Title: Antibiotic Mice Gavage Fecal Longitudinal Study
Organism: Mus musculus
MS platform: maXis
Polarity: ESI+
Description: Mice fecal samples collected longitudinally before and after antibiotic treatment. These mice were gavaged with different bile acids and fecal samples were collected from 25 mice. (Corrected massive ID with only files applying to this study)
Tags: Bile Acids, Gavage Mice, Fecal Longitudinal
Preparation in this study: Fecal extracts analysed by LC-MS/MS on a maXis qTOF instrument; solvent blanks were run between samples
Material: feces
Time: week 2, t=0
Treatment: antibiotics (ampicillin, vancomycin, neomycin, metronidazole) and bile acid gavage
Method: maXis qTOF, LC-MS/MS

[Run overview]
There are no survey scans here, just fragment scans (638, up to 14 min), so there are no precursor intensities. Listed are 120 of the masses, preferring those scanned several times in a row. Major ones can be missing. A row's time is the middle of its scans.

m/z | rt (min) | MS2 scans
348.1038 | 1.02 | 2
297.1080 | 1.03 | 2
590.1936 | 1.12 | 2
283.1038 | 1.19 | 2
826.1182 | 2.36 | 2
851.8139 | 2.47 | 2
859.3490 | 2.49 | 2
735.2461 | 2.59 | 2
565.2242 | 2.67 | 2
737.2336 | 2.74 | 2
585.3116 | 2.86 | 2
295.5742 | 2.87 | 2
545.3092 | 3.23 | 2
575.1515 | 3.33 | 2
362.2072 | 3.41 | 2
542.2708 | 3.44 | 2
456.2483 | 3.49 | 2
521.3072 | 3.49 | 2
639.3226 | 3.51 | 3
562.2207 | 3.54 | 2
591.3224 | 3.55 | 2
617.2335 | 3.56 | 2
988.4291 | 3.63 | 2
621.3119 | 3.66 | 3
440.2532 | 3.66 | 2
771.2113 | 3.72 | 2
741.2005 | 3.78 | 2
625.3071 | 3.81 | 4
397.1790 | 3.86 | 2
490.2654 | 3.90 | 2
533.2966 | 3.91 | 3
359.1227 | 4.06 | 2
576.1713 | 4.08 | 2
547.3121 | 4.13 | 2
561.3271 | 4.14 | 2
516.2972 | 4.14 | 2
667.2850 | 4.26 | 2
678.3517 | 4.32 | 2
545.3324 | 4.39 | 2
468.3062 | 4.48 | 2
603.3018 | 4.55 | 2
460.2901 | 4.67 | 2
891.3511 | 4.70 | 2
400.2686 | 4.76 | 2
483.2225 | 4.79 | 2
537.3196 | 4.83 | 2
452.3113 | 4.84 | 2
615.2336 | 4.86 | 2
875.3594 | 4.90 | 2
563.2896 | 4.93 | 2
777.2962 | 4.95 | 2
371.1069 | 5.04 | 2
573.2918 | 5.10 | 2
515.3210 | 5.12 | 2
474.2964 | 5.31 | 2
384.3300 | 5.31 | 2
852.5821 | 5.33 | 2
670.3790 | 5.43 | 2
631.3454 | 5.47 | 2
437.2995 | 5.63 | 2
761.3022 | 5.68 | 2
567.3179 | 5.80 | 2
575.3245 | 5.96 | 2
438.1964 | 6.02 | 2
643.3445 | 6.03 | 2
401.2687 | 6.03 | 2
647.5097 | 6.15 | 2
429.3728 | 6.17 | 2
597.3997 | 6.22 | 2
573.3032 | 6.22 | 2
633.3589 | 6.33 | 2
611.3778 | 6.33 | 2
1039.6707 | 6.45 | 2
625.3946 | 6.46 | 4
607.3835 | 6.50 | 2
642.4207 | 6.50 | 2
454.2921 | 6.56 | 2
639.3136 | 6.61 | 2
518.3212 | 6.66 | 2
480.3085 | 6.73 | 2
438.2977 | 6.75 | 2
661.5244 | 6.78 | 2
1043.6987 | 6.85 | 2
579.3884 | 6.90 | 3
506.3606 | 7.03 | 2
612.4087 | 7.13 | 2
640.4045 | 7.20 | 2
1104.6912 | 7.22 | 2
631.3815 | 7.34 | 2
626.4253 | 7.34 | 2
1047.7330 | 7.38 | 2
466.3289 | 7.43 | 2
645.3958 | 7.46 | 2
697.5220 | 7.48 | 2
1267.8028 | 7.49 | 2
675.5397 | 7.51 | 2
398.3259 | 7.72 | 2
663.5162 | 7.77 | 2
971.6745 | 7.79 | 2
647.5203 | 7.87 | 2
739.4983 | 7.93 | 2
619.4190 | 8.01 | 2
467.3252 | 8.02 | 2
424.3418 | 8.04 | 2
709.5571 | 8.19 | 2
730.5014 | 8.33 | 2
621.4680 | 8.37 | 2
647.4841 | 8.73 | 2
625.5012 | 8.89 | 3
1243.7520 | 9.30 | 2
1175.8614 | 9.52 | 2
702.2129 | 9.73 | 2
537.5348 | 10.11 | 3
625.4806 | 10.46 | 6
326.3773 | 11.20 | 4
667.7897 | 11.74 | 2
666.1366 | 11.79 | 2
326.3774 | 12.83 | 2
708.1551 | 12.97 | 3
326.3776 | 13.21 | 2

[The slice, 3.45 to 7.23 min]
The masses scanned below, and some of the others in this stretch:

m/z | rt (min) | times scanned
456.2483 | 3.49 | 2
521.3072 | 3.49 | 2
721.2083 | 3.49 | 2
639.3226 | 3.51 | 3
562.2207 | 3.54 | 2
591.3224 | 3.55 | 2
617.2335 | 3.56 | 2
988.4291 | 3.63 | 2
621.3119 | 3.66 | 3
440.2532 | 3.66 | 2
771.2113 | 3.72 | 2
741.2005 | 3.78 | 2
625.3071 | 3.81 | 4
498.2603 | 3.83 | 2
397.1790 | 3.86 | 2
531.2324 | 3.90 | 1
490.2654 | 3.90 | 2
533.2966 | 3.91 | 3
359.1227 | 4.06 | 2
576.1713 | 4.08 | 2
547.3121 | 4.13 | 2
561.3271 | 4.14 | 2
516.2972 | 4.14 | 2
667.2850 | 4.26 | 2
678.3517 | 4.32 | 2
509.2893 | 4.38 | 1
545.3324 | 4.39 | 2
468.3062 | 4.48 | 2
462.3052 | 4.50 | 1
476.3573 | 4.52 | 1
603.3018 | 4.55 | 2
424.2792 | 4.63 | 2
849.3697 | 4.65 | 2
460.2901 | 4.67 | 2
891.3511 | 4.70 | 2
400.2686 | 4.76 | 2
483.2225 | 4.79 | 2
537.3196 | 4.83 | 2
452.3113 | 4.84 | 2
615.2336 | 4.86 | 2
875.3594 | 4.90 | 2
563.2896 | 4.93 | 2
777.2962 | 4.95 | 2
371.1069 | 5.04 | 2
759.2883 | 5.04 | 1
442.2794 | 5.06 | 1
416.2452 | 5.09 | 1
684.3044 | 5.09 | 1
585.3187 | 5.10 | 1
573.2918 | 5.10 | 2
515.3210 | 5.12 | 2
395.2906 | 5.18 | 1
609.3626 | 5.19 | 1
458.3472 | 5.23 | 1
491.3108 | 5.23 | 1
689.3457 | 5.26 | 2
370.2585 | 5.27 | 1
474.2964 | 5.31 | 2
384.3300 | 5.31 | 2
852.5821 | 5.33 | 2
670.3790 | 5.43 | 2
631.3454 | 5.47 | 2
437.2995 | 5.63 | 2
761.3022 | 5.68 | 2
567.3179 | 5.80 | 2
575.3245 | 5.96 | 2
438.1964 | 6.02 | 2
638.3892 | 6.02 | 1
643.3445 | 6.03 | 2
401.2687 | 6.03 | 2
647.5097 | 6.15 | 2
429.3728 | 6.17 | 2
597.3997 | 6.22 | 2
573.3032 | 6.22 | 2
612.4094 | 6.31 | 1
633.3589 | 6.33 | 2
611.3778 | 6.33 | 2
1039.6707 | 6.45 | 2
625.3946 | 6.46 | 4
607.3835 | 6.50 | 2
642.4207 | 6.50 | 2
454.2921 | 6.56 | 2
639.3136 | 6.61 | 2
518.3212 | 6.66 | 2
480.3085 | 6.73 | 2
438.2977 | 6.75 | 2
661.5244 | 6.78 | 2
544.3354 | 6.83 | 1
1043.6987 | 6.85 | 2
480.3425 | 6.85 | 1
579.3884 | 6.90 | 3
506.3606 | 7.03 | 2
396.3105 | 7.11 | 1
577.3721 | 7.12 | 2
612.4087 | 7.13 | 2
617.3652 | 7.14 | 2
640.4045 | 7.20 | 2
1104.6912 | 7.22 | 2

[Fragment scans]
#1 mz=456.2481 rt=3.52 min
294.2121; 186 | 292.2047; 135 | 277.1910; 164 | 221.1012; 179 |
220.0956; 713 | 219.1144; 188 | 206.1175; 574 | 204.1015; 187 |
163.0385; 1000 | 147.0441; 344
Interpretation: Likely formula C25H33N3O5 ([M+H]+, ion C25H34N3O5+).
Peak assignments: 147.0441 C9H7O2+ | 163.0385 C9H7O3+ | 204.1015 C12H14NO2+ | 206.1175 C12H16NO2+ | 277.1910 C16H25N2O2+ | 292.2047 C21H26N+
Structure candidates for C25H33N3O5 [M+H]+, most likely first: O=C(C=Cc1ccc(O)c(O)c1)NCCCNCCCCNC(=O)CCc1ccc(O)cc1 (in silico) 0.15 | NCCCNCCCCN(C(=O)C=Cc1ccc(O)cc1)C(=O)CCc1ccc(O)c(O)c1 0.03 | not listed 0.82

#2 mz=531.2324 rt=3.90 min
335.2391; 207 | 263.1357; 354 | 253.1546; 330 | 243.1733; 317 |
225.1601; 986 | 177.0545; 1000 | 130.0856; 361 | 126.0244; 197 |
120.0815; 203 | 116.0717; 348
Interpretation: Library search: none. No confident formula. Low-mass fragments fit 120.0815 C8H10N+.

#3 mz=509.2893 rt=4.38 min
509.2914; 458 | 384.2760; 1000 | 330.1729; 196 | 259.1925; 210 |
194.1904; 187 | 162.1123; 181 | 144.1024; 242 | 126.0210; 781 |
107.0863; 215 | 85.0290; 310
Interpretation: Likely formula C23H44N2O8S ([M+H]+, ion C23H45N2O8S+). Likely class: Fatty Acyls.
Peak assignments: 85.0290 C4H5O2+ | 107.0863 C8H11+ | 144.1024 C7H14NO2+ | 162.1123 C7H16NO3+ | 194.1904 C13H24N+ | 259.1925 C17H25NO+• | 330.1729 C16H28NO4S+ | 384.2760 C21H38NO5+ | 509.2914 precursor
Structure candidates for C23H44N2O8S [M+H]+, most likely first: C[N+](C)(C)CC(CC(=O)[O-])OC(=O)CCCCCCCCCCCCC(=O)NCCS(=O)(=O)O (in silico) 0.22 | not listed 0.78

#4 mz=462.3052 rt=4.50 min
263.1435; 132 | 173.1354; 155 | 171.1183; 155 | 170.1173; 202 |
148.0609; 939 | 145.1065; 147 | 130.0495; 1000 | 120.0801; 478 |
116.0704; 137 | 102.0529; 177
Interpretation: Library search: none. No confident formula. Low-mass fragments fit 130.0495 C5H8NO3+, 120.0801 C8H10N+, 116.0704 C5H10NO2+.

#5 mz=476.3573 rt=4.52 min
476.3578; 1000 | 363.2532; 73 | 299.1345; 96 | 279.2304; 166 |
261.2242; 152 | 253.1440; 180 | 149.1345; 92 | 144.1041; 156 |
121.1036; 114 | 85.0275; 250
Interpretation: Ion formula probably C25H50NO7+. A better scan would help confirm this.

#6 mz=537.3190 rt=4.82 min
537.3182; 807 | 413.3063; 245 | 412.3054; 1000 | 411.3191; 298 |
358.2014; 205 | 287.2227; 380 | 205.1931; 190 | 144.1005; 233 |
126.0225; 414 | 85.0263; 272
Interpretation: Likely formula C25H48N2O8S ([M+H]+, ion C25H49N2O8S+). Likely class: Fatty Acyls.
Peak assignments: 126.0225 C2H8NO3S+ | 287.2227 C16H31O4+ | 412.3054 C23H42NO5+ | 537.3182 precursor
Structure candidates for C25H48N2O8S [M+H]+, most likely first: C[N+](C)(C)CC(CC(=O)[O-])OC(=O)CCCCCCCCCCCCCCC(=O)NCCS(=O)(=O)O (in silico) 0.22 | not listed 0.78

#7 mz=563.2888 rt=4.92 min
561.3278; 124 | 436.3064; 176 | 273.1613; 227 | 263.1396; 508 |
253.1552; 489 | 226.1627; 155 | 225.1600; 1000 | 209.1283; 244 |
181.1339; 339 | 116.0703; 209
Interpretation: Ion formula probably C28H43N4O6S+.
Peak assignments: 116.0703 C5H10NO2+ | 181.1339 C10H17N2O+ | 209.1283 C11H17N2O2+ | 225.1600 C12H21N2O2+ | 253.1552 C13H21N2O3+ | 263.1396 C14H19N2O3+ | 436.3064 C25H42NO5+

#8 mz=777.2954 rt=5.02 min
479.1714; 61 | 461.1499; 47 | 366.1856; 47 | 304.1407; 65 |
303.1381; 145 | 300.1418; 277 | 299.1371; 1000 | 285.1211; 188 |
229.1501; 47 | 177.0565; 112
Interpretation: Likely formula C39H44N4O13 ([M+H]+, ion C39H45N4O13+). A better scan would help confirm this.
Peak assignments: 177.0565 C13H7N+• | 285.1211 C13H19NO6+• | 299.1371 C14H21NO6+• | 303.1381 C21H19O2+

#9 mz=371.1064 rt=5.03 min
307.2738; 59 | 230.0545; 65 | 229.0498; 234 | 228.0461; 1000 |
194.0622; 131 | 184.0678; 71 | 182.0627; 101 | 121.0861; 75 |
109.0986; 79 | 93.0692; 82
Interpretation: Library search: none. No confident formula. Low-mass fragments fit 121.0861 C5H13O3+, 93.0692 C7H9+.

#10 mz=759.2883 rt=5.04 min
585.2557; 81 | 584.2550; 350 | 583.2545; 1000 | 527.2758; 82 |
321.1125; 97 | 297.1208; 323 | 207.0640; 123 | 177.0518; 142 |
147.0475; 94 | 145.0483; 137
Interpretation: Likely formula C39H42N4O12 ([M+H]+, ion C39H43N4O12+). Likely class: Tetrapyrroles and derivatives. A better scan would help confirm this.
Peak assignments: 207.0640 C9H9N3O3+• | 297.1208 C14H19NO6+•

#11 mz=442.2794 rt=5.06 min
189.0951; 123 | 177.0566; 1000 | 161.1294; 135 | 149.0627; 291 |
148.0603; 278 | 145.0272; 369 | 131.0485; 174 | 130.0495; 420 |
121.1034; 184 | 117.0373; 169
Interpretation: Ion formula probably C23H40NO7+.
Peak assignments: 131.0485 C9H7O+ | 177.0566 C13H7N+•

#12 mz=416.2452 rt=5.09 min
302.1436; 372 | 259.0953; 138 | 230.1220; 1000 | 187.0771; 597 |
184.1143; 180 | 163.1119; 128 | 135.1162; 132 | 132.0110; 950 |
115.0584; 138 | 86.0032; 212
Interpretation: Ion formula probably C21H38NO5S+. A better scan would help confirm this.

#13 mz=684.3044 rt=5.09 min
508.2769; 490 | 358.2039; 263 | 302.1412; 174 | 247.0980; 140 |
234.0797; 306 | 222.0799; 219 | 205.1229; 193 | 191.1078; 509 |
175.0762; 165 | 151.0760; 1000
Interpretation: Ion formula probably C33H50NO12S+.
Peak assignments: 151.0760 C9H11O2+ | 175.0762 C11H11O2+ | 205.1229 C13H17O2+ | 222.0799 C8H16NO4S+ | 234.0797 C9H16NO4S+ | 302.1412 C14H24NO4S+ | 358.2039 C18H32NO4S+ | 508.2769 C23H42NO11+
Structure candidates for C33H49NO12S [M+H]+, most likely first: CC(=CCCC1(C)CCc2cc(OC3OC(C(=O)O)C(O)C(O)C3O)c(C)c(C)c2O1)CCC=C(C)CCC(=O)NCCS(=O)(=O)O (in silico) 0.12 | not listed 0.88

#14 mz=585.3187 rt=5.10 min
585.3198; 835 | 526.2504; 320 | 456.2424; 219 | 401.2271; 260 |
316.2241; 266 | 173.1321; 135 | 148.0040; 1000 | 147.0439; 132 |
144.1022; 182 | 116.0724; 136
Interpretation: Ion formula probably C27H50N2NaO8S+. This ion alone may not settle the call.
Peak assignments: 144.1022 C7H14NO2+ | 147.0439 C9H7O2+ | 148.0040 C2H7NNaO3S+ | 173.1321 C13H17+ | 316.2241 C18H31NNaO2+ | 456.2424 C23H38NO6S+ | 585.3198 precursor

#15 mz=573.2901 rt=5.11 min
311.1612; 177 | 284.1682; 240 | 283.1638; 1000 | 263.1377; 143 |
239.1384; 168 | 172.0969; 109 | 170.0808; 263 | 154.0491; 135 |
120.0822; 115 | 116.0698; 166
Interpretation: Ion formula probably C29H41N4O8+. A better scan would help confirm this.
Peak assignments: 116.0698 C5H10NO2+ | 154.0491 C7H8NO3+ | 170.0808 C8H12NO3+ | 172.0969 C8H14NO3+ | 239.1384 C12H19N2O3+ | 311.1612 C15H23N2O5+

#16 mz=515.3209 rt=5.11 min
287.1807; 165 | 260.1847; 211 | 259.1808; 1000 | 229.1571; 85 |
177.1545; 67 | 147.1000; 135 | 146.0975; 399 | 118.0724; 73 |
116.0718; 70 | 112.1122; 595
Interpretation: Likely formula C28H42N4O5 ([M+H]+, ion C28H43N4O5+). Likely class: Carboxylic acids and derivatives.
Peak assignments: 112.1122 C7H14N+ | 259.1808 C16H23N2O+

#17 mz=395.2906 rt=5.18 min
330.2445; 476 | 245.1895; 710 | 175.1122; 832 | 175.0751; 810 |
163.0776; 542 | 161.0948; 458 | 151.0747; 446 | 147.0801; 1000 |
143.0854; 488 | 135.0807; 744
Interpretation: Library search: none. Formula candidates: C22H39N2O4+, score 0.41. Low-mass fragments fit 143.0854 C11H11+, 135.0807 C9H11O+.

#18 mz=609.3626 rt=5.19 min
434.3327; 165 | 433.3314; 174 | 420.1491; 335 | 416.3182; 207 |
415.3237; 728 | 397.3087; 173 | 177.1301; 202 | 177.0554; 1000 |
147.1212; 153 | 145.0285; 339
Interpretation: Ion formula probably C33H53O10+. This spectrum alone may not be enough to confirm it.

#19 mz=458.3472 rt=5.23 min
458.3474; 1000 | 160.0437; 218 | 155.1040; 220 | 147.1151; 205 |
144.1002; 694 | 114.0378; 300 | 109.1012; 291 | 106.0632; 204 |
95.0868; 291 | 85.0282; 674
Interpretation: Ion formula probably C25H48NO6+.

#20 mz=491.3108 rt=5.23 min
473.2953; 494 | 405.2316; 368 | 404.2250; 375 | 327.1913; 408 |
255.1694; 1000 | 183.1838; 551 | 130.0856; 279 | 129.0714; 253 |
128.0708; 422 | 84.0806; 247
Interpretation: Ion formula probably C27H43N2O6+.
Peak assignments: 84.0806 C5H10N+ | 128.0708 C6H10NO2+ | 130.0856 C6H12NO2+ | 255.1694 C13H23N2O3+ | 327.1913 C16H27N2O5+ | 405.2316 C26H31NO3+•
Structure candidates for C27H42N2O6 [M+H]+, most likely first: CC12CCC(=O)C=C1CCC1C2C(O)CC2(C)C1CCC2(O)C(=O)COC(=O)C(N)CCCCN 0.32 | C=CC1(C)CC(OC(=O)NC(=O)OC2CCC(N)C2)C2(C)C(C)CCC3(CCC(=O)C32)C(C)C1O 0.03 | not listed 0.65

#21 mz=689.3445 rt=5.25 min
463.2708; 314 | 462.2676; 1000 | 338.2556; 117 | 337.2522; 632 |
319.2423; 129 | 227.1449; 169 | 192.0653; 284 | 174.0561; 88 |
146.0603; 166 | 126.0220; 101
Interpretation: Ion formula probably C36H53N2O9S+.
Peak assignments: 126.0220 C2H8NO3S+ | 146.0603 C9H8NO+ | 192.0653 C10H10NO3+ | 462.2676 C26H40NO4S+
Structure candidates for C36H52N2O9S [M+H]+, most likely first: CC(CCC(=O)NCCS(=O)(=O)O)C1CCC2C3C(O)CC4CC(OC(=O)CC5C(=O)Nc6ccccc65)CCC4(C)C3CC(O)C12C (in silico) 0.16 | not listed 0.84

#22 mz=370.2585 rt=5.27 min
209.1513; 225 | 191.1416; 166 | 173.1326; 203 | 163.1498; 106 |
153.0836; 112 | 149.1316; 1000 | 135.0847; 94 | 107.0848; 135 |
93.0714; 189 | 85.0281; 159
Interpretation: Ion formula probably C20H36NO5+. A better scan would help confirm this.
Peak assignments: 85.0281 C4H5O2+ | 107.0848 C8H11+ | 149.1316 C11H17+ | 173.1326 C13H17+

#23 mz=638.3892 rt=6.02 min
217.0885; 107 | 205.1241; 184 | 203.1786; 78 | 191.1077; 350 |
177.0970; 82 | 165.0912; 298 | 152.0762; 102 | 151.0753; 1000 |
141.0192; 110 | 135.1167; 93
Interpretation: Likely formula C34H52O10 ([M+NH4]+, ion C34H56NO10+). Likely class: Prenol lipids.
Peak assignments: 135.1167 C10H15+ | 141.0192 C6H5O4+ | 151.0753 C9H11O2+ | 165.0912 C10H13O2+ | 203.1786 C15H23+ | 217.0885 C16H11N+•

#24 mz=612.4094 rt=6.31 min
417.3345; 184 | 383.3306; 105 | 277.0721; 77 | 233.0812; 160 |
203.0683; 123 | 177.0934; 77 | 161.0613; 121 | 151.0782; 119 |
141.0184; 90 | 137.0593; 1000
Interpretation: Ion formula probably C33H58NO9+.
Peak assignments: 137.0593 C8H9O2+ | 141.0184 C6H5O4+ | 233.0812 C13H13O4+ | 383.3306 C27H43O+ | 417.3345 C27H45O3+

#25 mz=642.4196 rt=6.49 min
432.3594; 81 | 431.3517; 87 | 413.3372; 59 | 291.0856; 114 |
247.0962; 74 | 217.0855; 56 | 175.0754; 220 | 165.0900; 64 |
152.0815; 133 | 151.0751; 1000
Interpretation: Likely formula C34H56O10 ([M+NH4]+, ion C34H60NO10+). Likely class: Prenol lipids.
Peak assignments: 151.0751 C9H11O2+ | 165.0900 C10H13O2+ | 175.0754 C11H11O2+ | 217.0855 C13H13O3+ | 247.0962 C14H15O4+ | 291.0856 C15H15O6+ | 431.3517 C28H47O3+

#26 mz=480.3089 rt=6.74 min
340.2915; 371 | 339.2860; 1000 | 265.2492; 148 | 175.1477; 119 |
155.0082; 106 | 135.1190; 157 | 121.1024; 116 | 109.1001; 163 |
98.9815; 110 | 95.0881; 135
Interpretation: Ion formula C23H47NO7P+; adduct and structure open.

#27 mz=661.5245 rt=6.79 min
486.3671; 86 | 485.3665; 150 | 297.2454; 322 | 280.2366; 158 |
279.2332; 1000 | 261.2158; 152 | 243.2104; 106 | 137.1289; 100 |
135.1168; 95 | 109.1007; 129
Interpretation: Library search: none. No confident formula. Low-mass fragments fit 135.1168 C10H15+, 109.1007 C8H13+.

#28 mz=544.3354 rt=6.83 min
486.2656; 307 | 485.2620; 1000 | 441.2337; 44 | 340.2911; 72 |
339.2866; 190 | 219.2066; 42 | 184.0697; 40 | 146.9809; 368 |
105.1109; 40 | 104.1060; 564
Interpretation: Likely the lipid LPC 18:1 (C26H52NO7P, [M+Na]+). A better scan would help confirm this.
Peak assignments: 104.1060 C5H14NO+ | 146.9809 C2H5NaO4P+ | 339.2866 C19H40NaO3+ | 485.2620 C23H43NaO7P+ (loss of C3H9N)

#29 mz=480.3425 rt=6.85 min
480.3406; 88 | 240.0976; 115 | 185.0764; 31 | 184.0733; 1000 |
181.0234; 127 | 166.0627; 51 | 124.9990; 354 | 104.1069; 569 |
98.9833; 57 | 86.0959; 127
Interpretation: [M+H]+ of LPC O-16:1, C24H50NO6P; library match, given at the level the spectrum supports.
Peak assignments: 86.0959 C5H12N+ | 98.9833 H4O4P+ | 104.1069 C5H14NO+ | 124.9990 C2H6O4P+ | 166.0627 C5H13NO3P+ | 184.0733 C5H15NO4P+ | 480.3406 precursor

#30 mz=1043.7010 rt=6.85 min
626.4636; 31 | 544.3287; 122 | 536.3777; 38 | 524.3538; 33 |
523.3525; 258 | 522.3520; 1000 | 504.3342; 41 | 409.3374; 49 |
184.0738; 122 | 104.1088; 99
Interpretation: Comes out with scan 28, and the two masses fit one molecule, C26H52NO7P, as [M+Na]+ there and [2M+H]+ here. So this ion is probably C52H105N2O14P2+.

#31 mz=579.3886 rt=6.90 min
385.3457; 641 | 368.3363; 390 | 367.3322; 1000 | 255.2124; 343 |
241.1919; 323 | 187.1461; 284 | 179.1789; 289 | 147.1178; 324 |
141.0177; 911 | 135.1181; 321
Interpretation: Ion formula C33H55O8+; adduct and structure open.

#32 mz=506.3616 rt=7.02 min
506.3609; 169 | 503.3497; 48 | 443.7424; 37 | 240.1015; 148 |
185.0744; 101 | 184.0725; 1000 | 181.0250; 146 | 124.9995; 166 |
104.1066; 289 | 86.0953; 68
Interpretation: Likely formula C26H52NO6P ([M+H]+, ion C26H53NO6P+). Likely class: Glycerophospholipids.
Peak assignments: 104.1066 C5H14NO+ | 124.9995 C2H6O4P+ | 184.0725 C5H15NO4P+ | 506.3609 precursor

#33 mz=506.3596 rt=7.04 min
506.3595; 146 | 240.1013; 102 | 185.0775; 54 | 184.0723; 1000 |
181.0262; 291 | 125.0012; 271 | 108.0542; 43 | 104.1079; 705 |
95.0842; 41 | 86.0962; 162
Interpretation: Ion formula C26H53NO6P+; adduct and structure open.

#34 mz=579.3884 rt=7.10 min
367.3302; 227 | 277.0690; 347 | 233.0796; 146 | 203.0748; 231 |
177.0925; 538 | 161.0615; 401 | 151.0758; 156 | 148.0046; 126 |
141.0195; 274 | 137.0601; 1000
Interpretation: Ion formula C33H55O8+; adduct and structure open. A better scan would help confirm this.

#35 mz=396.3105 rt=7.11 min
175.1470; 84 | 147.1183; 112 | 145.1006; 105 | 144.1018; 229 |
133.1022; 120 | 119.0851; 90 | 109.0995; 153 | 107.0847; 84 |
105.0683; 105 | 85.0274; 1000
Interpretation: Ion formula C23H42NO4+; adduct and structure open.
Peak assignments: 85.0274 C4H5O2+ | 107.0847 C8H11+ | 119.0851 C9H11+ | 133.1022 C10H13+ | 144.1018 C7H14NO2+ | 145.1006 C11H13+

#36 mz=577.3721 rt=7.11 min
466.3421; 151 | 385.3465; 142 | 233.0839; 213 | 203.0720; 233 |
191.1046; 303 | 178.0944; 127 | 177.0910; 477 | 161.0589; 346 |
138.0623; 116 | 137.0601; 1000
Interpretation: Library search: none. No confident formula. Low-mass fragments fit 137.0601 C8H9O2+.

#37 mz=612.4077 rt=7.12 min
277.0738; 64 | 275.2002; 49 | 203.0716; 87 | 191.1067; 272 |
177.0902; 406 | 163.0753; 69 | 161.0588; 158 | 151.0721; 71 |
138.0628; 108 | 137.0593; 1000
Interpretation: Likely formula C33H54O9 ([M+NH4]+, ion C33H58NO9+).
Peak assignments: 137.0593 C8H9O2+ | 161.0588 C10H9O2+ | 163.0753 C10H11O2+ | 177.0902 C11H13O2+ | 191.1067 C12H15O2+ | 275.2002 C18H27O2+

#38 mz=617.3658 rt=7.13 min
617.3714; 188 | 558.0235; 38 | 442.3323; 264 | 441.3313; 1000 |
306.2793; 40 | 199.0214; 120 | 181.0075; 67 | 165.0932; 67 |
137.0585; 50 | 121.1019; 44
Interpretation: Elutes with scan 37, and the two masses fit one molecule, C33H54O9, as [M+NH4]+ there and [M+Na]+ here. So this ion is probably C33H54NaO9+.

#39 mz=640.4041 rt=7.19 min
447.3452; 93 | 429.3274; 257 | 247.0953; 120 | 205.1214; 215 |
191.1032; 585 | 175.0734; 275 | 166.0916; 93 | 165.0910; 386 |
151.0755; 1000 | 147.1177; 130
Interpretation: Ion formula probably C34H58NO10+. A better scan would help confirm this.
Peak assignments: 147.1177 C11H15+ | 151.0755 C9H11O2+ | 165.0910 C10H13O2+ | 205.1214 C13H17O2+ | 447.3452 C28H47O4+

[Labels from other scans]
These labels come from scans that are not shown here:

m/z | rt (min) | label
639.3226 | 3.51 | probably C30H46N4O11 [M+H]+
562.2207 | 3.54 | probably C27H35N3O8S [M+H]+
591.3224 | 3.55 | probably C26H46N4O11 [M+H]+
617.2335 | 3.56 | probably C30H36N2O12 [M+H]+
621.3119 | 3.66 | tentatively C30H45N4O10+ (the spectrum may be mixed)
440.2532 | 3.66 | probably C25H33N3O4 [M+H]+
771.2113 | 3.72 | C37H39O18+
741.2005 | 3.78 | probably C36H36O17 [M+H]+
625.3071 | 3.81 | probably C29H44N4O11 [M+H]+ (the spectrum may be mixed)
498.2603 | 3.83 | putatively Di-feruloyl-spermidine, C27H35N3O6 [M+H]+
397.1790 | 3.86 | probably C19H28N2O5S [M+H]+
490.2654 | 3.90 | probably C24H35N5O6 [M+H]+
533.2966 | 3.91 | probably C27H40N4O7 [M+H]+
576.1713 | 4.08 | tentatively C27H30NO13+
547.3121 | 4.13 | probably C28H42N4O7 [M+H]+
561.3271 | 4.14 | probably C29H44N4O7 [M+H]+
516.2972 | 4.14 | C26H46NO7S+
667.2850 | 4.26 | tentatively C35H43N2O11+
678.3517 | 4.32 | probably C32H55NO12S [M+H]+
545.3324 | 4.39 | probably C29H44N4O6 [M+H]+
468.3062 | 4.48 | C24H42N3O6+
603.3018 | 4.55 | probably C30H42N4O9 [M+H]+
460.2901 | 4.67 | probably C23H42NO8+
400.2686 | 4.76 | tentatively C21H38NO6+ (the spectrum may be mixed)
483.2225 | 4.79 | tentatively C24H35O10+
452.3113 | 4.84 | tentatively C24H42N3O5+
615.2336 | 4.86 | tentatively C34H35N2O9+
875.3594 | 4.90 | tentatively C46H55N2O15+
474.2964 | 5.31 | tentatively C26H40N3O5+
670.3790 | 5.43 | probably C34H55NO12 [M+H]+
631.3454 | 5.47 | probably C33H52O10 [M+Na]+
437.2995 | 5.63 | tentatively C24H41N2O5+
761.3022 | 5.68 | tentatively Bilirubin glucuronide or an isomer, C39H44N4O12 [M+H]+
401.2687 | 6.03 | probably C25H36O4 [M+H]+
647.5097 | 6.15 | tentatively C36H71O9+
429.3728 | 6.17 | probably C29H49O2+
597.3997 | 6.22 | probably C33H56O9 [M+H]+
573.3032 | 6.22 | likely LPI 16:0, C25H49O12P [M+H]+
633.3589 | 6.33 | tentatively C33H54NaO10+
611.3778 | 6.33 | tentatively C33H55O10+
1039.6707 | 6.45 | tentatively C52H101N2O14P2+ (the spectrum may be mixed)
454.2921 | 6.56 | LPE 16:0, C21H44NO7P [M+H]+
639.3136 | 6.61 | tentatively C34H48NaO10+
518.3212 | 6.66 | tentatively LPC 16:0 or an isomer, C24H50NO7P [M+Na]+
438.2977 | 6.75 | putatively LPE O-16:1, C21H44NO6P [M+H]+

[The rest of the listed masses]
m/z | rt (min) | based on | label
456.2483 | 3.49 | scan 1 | probably C25H33N3O5 [M+H]+
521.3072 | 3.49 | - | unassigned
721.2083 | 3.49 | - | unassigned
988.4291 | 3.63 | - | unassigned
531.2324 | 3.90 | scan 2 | unassigned
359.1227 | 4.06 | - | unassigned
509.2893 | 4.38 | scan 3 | probably C23H44N2O8S [M+H]+
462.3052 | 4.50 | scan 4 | unassigned
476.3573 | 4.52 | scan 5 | tentatively C25H50NO7+
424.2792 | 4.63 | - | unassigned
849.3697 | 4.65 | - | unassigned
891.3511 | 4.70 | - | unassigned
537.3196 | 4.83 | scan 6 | probably C25H48N2O8S [M+H]+
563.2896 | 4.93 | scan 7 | tentatively C28H43N4O6S+
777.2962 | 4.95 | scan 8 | probably C39H44N4O13 [M+H]+
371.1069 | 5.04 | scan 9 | unassigned
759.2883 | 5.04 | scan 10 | probably C39H42N4O12 [M+H]+
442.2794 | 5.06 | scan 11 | tentatively C23H40NO7+
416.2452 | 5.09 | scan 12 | tentatively C21H38NO5S+
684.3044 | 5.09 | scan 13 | tentatively C33H50NO12S+
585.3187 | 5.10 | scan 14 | tentatively C27H50N2NaO8S+
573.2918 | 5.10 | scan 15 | tentatively C29H41N4O8+
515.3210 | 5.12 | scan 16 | probably C28H42N4O5 [M+H]+
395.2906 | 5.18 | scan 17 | unassigned
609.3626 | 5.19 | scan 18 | tentatively C33H53O10+
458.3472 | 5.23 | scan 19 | tentatively C25H48NO6+
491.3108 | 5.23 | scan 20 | tentatively C27H43N2O6+
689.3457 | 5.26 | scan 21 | tentatively C36H53N2O9S+
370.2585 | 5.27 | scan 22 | tentatively C20H36NO5+
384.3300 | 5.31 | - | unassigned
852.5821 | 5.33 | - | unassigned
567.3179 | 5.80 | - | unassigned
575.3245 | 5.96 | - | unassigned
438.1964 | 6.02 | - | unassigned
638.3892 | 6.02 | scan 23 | probably C34H52O10 [M+NH4]+
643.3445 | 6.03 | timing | probably [M+Na]+ of the molecule that gives 638.3892 (C34H52O10)
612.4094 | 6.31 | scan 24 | tentatively C33H58NO9+
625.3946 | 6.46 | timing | probably [M+H]+ of the molecule that gives 642.4207 (C34H56O10)
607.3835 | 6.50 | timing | probably [M+H-H2O]+ of the molecule that gives 642.4207 (C34H56O10)
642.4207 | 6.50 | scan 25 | probably C34H56O10 [M+NH4]+
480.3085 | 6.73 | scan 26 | probably C23H47NO7P+
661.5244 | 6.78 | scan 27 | unassigned
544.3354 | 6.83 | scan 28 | likely LPC 18:1, C26H52NO7P [M+Na]+
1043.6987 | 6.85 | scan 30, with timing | probably [2M+H]+ of the molecule that gives 544.3354 (likely LPC 18:1)
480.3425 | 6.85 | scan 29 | putatively LPC O-16:1, C24H50NO6P [M+H]+
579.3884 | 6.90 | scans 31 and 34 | probably C33H55O8+
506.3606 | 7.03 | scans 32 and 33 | probably C26H52NO6P [M+H]+
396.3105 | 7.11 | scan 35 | C23H42NO4+
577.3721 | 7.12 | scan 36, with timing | probably [M+H-H2O]+ of the molecule that gives 612.4087 (C33H54O9)
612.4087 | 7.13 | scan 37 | probably C33H54O9 [M+NH4]+
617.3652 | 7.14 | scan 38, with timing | probably [M+Na]+ of the molecule that gives 612.4087 (C33H54O9)
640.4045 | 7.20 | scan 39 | tentatively C34H58NO10+
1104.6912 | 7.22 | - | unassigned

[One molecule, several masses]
- At 6.02 min, 2 masses probably come from one molecule, C34H52O10: 638.3892 [M+NH4]+ and 643.3445 [M+Na]+.
- At 6.50 min, 3 masses probably come from one molecule, C34H56O10: 642.4207 [M+NH4]+, 625.3946 [M+H]+ and 607.3835 [M+H-H2O]+.
- At 6.83 min, 2 masses probably come from one molecule, likely LPC 18:1 (C26H52NO7P): 544.3354 [M+Na]+ and 1043.6987 [2M+H]+.
- At 7.13 min, 3 masses probably come from one molecule, C33H54O9: 612.4087 [M+NH4]+, 617.3652 [M+Na]+ and 577.3721 [M+H-H2O]+.